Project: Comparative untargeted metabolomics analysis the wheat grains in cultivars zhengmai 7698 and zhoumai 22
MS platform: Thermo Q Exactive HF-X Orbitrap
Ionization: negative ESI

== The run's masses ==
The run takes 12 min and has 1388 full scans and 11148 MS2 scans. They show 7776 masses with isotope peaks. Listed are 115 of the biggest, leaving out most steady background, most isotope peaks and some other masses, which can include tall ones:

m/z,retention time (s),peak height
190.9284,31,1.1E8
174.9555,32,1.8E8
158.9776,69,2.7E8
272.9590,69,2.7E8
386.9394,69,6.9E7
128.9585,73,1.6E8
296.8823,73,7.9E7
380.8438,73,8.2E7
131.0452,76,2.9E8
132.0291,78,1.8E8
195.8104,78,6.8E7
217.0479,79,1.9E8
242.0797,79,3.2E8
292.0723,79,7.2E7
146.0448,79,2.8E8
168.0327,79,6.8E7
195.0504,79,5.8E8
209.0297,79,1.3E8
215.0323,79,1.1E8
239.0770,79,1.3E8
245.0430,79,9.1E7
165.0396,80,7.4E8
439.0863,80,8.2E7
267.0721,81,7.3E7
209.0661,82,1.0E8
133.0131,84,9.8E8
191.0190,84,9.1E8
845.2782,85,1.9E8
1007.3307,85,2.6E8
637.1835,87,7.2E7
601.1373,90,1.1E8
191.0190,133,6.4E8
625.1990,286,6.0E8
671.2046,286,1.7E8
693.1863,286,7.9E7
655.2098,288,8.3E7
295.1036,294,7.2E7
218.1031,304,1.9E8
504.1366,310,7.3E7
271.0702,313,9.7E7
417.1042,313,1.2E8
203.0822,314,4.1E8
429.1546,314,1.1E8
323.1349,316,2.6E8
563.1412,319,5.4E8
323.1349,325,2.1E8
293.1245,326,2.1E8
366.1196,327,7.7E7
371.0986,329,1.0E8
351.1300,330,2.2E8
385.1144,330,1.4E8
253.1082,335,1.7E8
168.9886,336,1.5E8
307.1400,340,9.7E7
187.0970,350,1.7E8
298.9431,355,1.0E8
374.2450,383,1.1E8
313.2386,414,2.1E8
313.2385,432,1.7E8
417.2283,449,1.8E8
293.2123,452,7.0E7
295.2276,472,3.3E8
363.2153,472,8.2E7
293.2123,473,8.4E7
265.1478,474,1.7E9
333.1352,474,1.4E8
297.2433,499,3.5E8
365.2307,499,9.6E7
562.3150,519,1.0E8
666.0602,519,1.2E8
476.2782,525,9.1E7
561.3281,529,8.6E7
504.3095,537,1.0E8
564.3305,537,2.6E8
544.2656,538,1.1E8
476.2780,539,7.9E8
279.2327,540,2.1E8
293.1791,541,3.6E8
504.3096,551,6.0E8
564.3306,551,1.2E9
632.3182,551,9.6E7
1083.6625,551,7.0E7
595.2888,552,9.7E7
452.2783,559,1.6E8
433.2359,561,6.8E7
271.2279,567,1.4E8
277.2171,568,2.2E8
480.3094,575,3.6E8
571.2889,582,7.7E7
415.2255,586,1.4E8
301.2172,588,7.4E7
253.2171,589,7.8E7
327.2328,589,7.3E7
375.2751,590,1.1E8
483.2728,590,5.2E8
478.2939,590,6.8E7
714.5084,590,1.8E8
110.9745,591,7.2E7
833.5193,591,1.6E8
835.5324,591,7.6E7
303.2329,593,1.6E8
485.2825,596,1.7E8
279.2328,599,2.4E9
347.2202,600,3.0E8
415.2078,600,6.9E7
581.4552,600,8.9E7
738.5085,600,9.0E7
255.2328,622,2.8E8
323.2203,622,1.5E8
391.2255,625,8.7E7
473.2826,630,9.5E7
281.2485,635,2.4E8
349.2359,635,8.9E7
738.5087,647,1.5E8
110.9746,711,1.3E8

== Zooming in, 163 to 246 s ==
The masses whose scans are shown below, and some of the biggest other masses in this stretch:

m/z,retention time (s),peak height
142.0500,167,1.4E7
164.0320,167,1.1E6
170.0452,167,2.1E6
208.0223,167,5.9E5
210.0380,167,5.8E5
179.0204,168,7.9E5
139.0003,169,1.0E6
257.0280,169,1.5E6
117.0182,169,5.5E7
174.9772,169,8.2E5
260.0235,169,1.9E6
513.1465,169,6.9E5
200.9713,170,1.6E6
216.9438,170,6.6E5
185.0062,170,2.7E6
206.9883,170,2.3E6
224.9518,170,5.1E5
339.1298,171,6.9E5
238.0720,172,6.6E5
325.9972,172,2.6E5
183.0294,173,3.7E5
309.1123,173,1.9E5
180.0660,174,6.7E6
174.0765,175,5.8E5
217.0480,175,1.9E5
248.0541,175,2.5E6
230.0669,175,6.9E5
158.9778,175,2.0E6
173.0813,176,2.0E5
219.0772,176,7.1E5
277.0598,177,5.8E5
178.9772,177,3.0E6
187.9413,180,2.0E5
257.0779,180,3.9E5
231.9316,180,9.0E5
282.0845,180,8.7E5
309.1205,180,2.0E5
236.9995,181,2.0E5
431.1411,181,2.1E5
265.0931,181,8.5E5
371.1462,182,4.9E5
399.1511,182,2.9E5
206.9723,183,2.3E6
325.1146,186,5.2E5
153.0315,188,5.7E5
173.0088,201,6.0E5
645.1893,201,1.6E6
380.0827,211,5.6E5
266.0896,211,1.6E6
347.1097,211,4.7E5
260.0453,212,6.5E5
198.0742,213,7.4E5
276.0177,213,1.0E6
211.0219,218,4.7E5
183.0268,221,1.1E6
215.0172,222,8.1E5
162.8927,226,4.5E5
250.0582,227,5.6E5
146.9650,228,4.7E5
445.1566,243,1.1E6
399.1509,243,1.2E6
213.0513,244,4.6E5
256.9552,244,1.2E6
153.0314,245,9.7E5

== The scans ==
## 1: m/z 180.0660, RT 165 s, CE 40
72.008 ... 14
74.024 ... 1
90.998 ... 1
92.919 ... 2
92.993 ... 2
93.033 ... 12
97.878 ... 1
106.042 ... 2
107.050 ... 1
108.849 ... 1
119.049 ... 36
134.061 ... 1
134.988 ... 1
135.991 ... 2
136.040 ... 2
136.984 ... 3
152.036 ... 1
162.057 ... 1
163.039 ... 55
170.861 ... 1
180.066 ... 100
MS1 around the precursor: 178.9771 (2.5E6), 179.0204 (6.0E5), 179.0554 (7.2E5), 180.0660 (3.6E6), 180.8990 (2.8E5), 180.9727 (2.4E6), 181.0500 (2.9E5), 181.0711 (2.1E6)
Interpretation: Tyrosine, C9H11NO3, [M-H]-, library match (level 2). SMILES c1(O)ccc(CC(N)C(=O)O)cc1. (Carboxylic acids and derivatives).
Peak formulas, by exact mass: 72.008 C2H2NO2- | 74.024 C2H4NO2- glycinate | 93.033 C6H5O- (piece *c1ccc(O)cc1) | 107.050 C7H7O- (piece *Cc1ccc(O)cc1) | 119.049 C8H7O- | 134.061 C8H8NO- | 163.039 C9H7O3- | 180.066 C9H10NO3- (precursor)

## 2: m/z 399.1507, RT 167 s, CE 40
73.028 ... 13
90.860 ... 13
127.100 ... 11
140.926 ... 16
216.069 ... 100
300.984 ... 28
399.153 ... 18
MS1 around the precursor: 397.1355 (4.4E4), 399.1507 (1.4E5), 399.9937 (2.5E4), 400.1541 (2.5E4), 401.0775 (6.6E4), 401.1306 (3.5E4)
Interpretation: Tentative composition C15H27O12-. This scan alone may not settle the call. Much of the strong signal is not assigned to this ion.

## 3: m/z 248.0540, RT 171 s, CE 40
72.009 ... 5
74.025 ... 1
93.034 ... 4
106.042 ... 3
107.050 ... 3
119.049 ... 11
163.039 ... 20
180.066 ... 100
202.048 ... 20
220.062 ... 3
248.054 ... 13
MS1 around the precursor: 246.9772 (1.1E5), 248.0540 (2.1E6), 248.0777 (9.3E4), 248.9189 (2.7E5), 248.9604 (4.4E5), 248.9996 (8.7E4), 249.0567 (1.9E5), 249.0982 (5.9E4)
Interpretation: Appears at about the same time as scan 1, and together they fit one molecule, C9H11NO3, as [M-H]- there and [M-H+HCOONa]- here. So this ion is probably C10H11NNaO5-.
Peak formulas, by exact mass: 72.009 C2H2NO2- | 93.034 C6H5O- | 119.049 C8H7O- | 163.039 C9H7O3- | 180.066 C9H10NO3- | 202.048 C9H9NNaO3- | 248.054 C10H11NNaO5- (precursor)

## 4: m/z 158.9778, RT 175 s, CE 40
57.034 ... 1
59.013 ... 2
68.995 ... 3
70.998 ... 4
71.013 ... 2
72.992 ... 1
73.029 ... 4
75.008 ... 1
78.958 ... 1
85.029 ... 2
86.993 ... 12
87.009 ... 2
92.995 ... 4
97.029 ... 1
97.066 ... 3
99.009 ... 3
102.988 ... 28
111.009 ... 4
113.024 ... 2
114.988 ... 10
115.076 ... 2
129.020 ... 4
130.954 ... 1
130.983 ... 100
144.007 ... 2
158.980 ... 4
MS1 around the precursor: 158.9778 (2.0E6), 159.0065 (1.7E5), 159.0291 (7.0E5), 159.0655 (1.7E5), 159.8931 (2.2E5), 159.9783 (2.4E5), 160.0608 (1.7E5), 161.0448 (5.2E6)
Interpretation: Reads as magnesium adduct ion (MgC3H3O6-).

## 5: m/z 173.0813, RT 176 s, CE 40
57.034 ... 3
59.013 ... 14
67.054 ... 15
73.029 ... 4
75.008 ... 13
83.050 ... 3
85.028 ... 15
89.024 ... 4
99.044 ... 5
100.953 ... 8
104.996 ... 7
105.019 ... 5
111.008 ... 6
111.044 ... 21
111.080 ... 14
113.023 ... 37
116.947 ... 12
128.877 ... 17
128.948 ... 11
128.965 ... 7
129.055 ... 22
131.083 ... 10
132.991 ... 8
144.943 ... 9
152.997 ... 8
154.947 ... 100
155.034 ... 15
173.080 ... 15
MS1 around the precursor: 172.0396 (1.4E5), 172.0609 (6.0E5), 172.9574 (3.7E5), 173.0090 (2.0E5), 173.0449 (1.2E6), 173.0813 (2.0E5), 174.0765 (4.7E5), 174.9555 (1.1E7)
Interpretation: C8H13O4-; most likely C8H14O4 as [M-H]-. No structure assigned. The spectrum may be mixed.

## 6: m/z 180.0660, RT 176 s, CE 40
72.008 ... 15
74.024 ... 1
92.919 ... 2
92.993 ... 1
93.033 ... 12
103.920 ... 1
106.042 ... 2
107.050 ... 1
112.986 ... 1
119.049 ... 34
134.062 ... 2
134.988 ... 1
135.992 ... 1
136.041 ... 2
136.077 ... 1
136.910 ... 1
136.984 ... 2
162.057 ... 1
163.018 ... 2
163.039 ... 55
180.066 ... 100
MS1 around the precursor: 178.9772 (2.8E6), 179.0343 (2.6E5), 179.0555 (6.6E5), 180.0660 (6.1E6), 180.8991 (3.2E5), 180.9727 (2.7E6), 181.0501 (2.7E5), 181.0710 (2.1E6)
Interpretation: Level 2: Tyrosine | C9H11NO3 | [M-H]- | NC(Cc1ccc(O)cc1)C(=O)O The isomer 3-Hydroxyphenylalanine (NC(Cc1cccc(O)c1)C(=O)O) fits about as well.
Peak formulas, by exact mass: 72.008 C2H2NO2- | 74.024 C2H4NO2- | 93.033 C6H5O- | 107.050 C7H7O- | 119.049 C8H7O- | 136.077 C8H10NO- | 163.039 C9H7O3- | 180.066 C9H10NO3- (precursor)

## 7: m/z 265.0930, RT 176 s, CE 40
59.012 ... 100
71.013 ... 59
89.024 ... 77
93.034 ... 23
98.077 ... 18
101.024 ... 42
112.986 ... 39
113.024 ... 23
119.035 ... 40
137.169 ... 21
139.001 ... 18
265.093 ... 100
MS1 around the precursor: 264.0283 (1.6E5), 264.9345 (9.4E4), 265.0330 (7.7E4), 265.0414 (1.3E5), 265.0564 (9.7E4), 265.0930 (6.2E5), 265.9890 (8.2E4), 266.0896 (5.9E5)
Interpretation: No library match. No confident formula. Losses from the precursor: C6H10O4 to 119.035.

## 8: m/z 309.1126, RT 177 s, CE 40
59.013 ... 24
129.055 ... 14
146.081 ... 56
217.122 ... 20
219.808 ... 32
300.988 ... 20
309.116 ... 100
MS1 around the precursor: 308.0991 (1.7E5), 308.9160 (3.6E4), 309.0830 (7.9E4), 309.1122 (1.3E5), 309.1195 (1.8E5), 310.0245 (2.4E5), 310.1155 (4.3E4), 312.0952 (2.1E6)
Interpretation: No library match. No confident formula. The spectrum may be mixed.

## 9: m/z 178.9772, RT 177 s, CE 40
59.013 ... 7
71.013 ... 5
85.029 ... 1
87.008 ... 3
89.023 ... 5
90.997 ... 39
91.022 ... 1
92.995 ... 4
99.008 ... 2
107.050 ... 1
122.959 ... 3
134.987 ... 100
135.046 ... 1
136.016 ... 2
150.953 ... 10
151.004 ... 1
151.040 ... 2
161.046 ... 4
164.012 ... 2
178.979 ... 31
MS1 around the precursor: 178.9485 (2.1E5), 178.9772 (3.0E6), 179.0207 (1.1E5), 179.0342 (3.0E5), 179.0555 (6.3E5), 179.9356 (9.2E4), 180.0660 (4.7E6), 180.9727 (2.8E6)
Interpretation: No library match. No confident formula. Losses from the precursor: CO2 to 134.987.

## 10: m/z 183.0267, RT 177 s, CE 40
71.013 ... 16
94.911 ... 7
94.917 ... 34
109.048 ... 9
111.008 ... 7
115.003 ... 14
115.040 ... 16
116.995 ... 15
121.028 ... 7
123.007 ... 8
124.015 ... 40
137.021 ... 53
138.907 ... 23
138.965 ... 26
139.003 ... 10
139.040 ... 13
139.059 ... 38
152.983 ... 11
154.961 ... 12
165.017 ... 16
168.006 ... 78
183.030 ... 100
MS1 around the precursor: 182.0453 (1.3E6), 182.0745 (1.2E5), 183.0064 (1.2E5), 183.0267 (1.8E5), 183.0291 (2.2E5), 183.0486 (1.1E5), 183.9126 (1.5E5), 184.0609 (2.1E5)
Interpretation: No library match. No confident formula. Losses from the precursor: CH2O2 to 137.021. The spectrum may be mixed.

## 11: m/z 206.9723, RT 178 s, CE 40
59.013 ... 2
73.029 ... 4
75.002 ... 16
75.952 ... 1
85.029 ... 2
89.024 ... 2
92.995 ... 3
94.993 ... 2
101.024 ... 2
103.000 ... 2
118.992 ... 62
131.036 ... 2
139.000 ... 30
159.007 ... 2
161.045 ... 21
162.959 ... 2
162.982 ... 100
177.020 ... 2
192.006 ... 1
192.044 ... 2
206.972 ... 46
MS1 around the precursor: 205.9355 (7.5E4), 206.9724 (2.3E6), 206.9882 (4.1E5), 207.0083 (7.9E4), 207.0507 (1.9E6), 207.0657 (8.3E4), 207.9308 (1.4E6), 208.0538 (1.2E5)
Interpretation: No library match. No confident formula. Losses from the precursor: CO2 to 162.982. The spectrum may be mixed.

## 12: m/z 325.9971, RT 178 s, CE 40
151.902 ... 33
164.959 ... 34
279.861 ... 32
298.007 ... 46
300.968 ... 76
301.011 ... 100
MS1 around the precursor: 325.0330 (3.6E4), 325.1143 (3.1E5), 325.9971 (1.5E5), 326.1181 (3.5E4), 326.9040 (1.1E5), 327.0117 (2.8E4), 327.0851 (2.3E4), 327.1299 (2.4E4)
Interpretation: Likely inorganic or metal-containing ion.

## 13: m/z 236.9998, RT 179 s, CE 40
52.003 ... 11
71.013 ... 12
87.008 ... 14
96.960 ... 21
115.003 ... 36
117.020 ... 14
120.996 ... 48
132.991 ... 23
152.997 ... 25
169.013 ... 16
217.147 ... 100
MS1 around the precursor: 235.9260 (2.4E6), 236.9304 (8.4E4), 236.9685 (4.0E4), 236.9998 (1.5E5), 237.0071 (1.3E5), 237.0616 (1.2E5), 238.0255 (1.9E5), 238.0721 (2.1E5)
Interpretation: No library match. No confident formula. The spectrum may be mixed.

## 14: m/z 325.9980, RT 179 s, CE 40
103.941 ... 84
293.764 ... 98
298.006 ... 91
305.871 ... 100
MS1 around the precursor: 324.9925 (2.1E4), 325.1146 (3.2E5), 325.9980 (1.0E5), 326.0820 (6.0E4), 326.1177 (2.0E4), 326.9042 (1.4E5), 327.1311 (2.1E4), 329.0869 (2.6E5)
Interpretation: Likely inorganic or metal-containing ion.

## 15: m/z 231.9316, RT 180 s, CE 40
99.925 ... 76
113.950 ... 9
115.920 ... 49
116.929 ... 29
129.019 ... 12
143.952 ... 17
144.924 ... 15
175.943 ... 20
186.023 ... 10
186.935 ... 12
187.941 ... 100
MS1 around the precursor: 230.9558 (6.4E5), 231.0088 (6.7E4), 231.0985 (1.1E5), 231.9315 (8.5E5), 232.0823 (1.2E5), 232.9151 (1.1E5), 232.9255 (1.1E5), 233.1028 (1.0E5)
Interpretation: Likely inorganic or metal-containing ion.

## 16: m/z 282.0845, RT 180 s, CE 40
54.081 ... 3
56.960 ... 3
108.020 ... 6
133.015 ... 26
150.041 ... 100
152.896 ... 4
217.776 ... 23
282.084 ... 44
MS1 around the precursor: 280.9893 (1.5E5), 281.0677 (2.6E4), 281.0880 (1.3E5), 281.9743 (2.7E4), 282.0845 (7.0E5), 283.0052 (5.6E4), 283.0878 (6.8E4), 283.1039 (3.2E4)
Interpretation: Likely Guanosine, Nc1nc2c(ncn2C2OC(CO)C(O)C2O)c(=O)[nH]1 (C10H13N5O5, [M-H]-). Likely class: Purine nucleosides.
Chance of each structure for C10H13N5O5 [M-H]-: Guanosine, Nc1nc2c(ncn2C2OC(CO)C(O)C2O)c(=O)[nH]1, p=0.81 | something else, p=0.19
Peak formulas, by exact mass: 108.020 C4H2N3O- | 150.041 C5H4N5O- (piece *n1cnc2c(=O)[nH]c(N)nc21) | 282.084 C10H12N5O5- (precursor)

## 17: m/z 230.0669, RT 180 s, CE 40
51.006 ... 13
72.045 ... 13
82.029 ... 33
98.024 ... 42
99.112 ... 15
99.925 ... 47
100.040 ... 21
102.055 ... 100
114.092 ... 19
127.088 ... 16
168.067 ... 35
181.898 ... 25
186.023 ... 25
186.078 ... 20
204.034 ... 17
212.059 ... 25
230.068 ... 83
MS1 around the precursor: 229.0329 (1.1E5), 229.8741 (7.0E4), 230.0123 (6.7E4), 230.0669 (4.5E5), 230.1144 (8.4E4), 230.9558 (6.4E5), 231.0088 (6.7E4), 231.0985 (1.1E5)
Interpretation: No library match. No confident formula. Losses from the precursor: C5H8O4 to 98.024.

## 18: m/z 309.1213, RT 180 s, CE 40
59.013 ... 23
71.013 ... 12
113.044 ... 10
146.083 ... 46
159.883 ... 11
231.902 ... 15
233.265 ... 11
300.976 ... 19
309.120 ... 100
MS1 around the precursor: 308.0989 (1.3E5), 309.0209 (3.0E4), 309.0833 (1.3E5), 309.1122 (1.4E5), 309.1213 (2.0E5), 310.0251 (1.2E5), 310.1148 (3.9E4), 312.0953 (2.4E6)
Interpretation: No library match. No confident formula. The spectrum may be mixed.

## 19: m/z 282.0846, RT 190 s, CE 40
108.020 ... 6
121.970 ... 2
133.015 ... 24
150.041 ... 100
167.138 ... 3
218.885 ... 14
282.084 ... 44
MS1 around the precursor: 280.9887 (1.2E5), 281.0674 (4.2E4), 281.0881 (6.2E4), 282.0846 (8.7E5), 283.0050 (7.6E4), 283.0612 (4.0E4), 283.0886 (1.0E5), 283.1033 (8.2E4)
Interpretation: Composition C10H12N5O5-; not identified further. Likely class: Purine nucleosides.
Peak formulas, by exact mass: 108.020 C4H2N3O- | 150.041 C5H4N5O- | 282.084 C10H12N5O5- (precursor)

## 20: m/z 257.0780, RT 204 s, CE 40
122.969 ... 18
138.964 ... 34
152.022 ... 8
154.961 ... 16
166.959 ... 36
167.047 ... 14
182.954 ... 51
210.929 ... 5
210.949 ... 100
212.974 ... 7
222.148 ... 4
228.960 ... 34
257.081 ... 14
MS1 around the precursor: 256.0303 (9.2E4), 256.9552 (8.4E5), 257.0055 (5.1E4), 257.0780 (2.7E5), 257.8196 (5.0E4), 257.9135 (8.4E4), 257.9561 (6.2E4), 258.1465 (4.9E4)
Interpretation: Likely inorganic or metal-containing ion. The spectrum may be mixed.

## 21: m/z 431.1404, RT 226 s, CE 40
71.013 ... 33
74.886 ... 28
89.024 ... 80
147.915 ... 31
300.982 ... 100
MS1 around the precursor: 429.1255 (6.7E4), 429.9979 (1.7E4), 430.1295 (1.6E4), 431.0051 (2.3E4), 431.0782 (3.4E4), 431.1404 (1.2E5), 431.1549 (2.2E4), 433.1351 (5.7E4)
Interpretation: Tentative composition C15H27O14-. Much of the strong signal is not assigned to this ion.

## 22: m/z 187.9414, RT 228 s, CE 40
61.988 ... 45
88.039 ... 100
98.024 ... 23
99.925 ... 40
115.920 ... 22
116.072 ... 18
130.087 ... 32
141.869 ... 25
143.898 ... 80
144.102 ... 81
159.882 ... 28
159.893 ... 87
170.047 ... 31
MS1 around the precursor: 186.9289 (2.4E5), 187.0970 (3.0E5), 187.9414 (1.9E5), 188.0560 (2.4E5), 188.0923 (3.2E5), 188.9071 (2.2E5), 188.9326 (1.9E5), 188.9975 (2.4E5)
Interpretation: Likely inorganic or metal-containing ion. The spectrum may be mixed.

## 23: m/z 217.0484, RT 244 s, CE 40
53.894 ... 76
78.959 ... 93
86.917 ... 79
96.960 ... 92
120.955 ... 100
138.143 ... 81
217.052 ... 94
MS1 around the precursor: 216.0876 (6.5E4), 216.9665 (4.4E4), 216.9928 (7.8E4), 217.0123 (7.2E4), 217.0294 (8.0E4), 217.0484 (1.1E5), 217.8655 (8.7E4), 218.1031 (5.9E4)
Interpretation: Tentative composition C6H14ClO6-. Another ion of the same compound would help confirm this. Much of the strong signal is not assigned to this ion. The spectrum may be mixed.

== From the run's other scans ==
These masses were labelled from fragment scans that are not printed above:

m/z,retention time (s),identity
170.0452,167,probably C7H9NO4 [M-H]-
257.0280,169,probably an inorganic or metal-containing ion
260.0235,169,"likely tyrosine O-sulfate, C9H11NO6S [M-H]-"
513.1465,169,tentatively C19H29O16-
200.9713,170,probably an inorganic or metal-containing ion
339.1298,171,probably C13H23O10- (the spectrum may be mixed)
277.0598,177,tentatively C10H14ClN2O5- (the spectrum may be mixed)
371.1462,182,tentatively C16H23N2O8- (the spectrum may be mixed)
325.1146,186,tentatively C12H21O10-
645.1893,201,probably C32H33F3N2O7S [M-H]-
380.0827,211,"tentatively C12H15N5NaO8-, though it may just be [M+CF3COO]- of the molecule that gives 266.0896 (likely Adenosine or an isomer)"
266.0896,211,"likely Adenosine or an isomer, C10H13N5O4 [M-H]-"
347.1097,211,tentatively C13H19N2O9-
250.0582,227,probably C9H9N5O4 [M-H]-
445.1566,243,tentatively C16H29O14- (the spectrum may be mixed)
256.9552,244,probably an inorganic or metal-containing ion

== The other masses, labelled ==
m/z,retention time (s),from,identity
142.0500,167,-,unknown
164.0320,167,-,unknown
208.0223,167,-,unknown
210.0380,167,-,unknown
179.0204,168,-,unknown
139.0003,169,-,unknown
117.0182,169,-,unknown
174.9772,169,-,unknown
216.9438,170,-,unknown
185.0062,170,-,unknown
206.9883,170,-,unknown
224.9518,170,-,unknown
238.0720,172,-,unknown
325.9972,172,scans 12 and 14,probably an inorganic or metal-containing ion
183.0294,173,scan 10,unknown
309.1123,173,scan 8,unknown
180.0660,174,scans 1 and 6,"putatively Tyrosine, C9H11NO3 [M-H]-"
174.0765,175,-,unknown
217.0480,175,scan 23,tentatively C6H14ClO6- (the spectrum may be mixed)
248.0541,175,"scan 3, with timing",probably [M-H+HCOONa]- of the molecule that gives 180.0660 (putatively Tyrosine)
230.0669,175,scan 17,unknown
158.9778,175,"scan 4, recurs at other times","probably a magnesium adduct ion (perhaps background, or a peak's tail)"
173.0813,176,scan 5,probably C8H14O4 [M-H]- (the spectrum may be mixed)
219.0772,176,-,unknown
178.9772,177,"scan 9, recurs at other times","unknown (perhaps background, or a peak's tail)"
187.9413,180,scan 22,probably an inorganic or metal-containing ion
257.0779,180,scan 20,probably an inorganic or metal-containing ion
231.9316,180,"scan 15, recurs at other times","probably an inorganic or metal-containing ion (perhaps background, or a peak's tail)"
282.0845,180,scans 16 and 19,"likely Guanosine, C10H13N5O5 [M-H]-"
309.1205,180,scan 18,unknown
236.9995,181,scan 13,unknown
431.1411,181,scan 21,tentatively C15H27O14- (the spectrum may be mixed)
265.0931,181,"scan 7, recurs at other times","unknown (perhaps background, or a peak's tail)"
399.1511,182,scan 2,tentatively C15H27O12- (the spectrum may be mixed)
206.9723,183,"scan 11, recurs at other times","unknown (perhaps background, or a peak's tail)"
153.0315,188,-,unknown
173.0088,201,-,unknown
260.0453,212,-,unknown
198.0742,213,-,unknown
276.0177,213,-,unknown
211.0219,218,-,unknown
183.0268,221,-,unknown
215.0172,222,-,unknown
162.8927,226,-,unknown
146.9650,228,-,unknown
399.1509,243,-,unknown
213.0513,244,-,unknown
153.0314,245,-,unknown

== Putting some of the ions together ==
- At 174 s, 2 masses probably come from one molecule, putatively Tyrosine (C9H11NO3): 180.0660 [M-H]- and 248.0541 [M-H+HCOONa]-.